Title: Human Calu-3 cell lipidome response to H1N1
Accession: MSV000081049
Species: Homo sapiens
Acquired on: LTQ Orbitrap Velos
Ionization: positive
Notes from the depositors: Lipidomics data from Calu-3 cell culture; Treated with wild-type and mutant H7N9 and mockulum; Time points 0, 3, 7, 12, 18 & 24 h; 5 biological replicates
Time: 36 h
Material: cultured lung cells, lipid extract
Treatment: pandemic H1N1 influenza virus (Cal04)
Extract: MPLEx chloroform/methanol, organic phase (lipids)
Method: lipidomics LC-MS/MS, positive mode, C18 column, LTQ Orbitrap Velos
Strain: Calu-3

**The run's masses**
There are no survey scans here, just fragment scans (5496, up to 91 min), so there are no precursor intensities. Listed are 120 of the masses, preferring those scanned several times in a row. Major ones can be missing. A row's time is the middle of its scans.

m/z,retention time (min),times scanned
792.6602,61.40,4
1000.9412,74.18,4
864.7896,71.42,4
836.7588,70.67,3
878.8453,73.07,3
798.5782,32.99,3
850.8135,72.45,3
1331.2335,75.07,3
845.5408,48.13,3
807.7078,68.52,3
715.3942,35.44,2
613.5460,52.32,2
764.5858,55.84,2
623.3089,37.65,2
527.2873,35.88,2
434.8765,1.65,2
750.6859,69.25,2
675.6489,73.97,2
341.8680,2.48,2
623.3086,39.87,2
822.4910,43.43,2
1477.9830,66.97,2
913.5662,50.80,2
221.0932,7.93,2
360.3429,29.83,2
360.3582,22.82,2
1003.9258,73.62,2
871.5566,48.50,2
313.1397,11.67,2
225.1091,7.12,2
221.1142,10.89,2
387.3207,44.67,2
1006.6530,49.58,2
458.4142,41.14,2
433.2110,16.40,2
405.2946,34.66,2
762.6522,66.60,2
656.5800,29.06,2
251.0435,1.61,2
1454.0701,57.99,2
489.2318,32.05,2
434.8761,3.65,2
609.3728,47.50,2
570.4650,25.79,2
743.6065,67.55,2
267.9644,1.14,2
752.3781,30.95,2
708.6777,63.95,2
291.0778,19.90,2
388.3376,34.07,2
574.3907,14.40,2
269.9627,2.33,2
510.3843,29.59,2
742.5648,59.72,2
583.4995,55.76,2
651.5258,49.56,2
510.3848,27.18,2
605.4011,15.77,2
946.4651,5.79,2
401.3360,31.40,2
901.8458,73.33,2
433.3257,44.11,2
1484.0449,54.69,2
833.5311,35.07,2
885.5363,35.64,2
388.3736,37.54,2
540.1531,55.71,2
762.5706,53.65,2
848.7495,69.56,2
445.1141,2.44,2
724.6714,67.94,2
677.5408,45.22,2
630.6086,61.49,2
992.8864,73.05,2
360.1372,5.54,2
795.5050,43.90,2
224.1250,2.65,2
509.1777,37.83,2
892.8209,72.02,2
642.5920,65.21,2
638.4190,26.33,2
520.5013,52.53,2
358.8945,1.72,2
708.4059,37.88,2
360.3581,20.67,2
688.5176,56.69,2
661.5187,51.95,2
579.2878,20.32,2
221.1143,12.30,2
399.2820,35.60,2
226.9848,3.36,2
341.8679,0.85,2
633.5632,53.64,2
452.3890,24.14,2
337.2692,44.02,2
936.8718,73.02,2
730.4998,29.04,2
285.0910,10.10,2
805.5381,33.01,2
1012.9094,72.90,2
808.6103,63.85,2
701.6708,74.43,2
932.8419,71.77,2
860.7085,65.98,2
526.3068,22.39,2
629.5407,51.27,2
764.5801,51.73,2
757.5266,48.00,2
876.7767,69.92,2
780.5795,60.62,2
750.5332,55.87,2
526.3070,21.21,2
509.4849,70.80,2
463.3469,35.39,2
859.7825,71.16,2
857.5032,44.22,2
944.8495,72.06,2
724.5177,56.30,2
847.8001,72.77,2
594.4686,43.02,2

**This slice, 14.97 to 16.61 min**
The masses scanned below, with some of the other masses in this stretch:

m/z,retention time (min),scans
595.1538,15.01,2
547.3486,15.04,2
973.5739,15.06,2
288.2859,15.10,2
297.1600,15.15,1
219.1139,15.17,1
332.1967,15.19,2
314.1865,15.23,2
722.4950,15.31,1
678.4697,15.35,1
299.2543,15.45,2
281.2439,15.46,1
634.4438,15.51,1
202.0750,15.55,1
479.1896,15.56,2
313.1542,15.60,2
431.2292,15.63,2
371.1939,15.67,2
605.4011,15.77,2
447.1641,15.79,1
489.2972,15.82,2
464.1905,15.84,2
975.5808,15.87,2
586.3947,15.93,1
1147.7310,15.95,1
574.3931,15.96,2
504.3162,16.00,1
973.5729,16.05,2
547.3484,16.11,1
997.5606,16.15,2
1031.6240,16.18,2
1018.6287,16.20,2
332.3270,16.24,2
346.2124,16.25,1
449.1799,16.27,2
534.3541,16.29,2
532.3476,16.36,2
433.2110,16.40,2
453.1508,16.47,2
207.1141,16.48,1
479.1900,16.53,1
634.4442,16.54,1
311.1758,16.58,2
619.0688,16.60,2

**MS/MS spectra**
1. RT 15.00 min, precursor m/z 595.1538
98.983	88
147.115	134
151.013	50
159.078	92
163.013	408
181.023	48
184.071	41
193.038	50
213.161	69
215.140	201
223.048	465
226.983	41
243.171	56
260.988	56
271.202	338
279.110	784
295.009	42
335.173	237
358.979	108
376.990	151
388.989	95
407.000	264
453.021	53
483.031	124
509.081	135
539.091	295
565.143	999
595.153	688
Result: Mass differences fit CH2O to 565.143, C4H8 to 539.091.

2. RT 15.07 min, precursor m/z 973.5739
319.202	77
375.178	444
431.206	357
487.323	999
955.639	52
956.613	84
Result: Tentative composition C54H82N2NaO12+. Estimated probability 0.57.

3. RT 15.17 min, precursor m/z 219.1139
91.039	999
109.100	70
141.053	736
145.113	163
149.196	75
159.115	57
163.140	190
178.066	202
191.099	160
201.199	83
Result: Mass differences fit C2H2O3 to 145.113.

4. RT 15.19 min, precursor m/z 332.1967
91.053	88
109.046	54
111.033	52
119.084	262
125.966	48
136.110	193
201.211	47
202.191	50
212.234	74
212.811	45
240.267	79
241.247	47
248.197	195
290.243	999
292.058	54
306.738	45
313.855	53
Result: Tentative composition C18H26N3O3+. The call may need more than this one scan.

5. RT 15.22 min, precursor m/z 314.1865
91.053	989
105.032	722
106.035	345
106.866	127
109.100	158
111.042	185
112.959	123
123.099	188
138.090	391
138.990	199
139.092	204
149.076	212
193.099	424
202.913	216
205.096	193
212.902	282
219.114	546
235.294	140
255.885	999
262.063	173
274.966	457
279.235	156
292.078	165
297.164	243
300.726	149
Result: Tentative composition C18H24N3O2+.

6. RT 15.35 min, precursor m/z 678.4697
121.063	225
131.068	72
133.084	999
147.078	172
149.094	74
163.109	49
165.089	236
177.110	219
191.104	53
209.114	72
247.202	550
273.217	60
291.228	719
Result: Tentative composition C35H69NO9P+. The call may need more than this one scan. Much of the strong signal is not assigned to this ion.

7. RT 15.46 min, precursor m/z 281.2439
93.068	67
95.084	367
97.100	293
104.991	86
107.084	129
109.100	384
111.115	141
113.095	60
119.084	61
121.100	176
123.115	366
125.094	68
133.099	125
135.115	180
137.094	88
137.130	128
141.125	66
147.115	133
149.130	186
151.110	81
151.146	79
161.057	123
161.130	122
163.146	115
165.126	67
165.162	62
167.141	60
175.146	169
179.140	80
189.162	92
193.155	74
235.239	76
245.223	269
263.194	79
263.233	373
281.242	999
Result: Mass differences fit H2O to 263.233, 2 H2O to 245.223, CH2O2 to 235.239.

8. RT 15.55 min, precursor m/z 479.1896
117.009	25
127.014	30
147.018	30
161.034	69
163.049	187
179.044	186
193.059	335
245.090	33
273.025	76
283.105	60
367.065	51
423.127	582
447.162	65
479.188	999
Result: Mass differences fit CH4O to 447.162, C4H8 to 423.127.

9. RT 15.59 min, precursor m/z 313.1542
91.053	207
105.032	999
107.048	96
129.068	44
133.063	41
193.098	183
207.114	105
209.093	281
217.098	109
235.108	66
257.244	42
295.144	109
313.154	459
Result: Tentative composition C18H21N2O3+. The call may need more than this one scan.

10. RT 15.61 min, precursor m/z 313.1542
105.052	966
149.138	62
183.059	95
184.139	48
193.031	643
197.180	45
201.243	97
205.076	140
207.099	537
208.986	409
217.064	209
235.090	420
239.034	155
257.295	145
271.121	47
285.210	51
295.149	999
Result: Tentative composition C18H21N2O3+. Much of the strong signal is not assigned to this ion.

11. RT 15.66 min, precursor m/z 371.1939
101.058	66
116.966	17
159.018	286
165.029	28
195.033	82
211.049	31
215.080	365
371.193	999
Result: Likely metal adduct ion. Estimated probability 0.51.

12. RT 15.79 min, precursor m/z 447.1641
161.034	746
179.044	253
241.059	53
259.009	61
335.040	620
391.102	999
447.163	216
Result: Mass differences fit C4H8 to 391.102. Ranked ion formulas (unconfirmed): C22H24N4NaO5+ 0.14.

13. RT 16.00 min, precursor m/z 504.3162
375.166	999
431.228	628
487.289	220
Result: Mass differences fit NH3 to 487.289. Ranked ion formulas (unconfirmed): C25H46NO9+ 0.88. Top candidate: [M+NH4]+ of C25H42O9. If C25H46NO9+: assigned product ions: 487.289 C25H43O9+, 431.228 C21H35O9+, 375.166 C17H27O9+.

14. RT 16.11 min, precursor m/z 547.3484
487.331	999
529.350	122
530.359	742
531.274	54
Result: Tentative composition C25H53N2NaO7P+. This ion alone may not settle the call. Estimated probability 0.81.
Assigned peaks: 487.331 C25H48N2O5P+

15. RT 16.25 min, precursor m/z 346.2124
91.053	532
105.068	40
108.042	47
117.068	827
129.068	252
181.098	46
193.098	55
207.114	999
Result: Tentative composition C19H28N3O3+.

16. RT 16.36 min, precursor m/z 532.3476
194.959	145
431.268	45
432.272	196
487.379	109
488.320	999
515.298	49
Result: Ranked ion formulas (unconfirmed): C27H50NO9+ 0.23.

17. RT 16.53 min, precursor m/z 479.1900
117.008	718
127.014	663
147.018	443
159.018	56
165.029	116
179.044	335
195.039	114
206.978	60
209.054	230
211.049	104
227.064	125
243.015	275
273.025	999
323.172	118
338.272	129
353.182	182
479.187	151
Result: Probably not a sample metabolite as such: calcium adduct ion, CaC18H35N2O10+. Estimated probability 0.51.

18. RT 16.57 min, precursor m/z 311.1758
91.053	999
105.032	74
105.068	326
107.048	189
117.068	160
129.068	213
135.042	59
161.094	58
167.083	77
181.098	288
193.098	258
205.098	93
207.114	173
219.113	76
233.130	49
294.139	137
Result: Tentative composition C19H23N2O2+. A better scan would help confirm this.

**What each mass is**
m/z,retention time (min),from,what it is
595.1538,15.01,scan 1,unlabelled
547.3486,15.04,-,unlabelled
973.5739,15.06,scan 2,tentatively C54H82N2NaO12+
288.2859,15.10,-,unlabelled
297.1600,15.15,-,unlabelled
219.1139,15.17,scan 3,unlabelled
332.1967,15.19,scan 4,tentatively C18H26N3O3+
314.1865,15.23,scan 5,tentatively C18H24N3O2+
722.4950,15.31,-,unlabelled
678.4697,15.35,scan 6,tentatively C35H69NO9P+ (the spectrum may be mixed)
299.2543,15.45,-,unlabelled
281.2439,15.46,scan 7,unlabelled
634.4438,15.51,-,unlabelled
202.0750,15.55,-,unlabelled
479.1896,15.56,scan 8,unlabelled
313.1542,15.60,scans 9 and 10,tentatively C18H21N2O3+
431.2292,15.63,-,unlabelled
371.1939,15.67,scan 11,probably a metal adduct ion
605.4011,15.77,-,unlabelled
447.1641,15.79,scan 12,unlabelled
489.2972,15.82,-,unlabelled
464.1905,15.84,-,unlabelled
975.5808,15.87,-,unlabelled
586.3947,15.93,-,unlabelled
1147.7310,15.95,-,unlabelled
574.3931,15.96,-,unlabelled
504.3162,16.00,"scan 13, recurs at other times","unlabelled (perhaps background, or a peak's tail)"
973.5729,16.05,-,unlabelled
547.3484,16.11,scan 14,tentatively C25H53N2NaO7P+
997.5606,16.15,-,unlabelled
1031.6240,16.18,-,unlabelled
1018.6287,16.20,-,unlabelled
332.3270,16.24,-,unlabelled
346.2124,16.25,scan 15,tentatively C19H28N3O3+
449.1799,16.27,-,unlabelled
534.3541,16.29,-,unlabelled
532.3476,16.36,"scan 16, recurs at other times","unlabelled (perhaps background, or a peak's tail)"
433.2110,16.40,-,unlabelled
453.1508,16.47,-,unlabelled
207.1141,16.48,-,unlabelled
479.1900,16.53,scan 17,probably a calcium adduct ion
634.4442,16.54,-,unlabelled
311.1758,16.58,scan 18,tentatively C19H23N2O2+
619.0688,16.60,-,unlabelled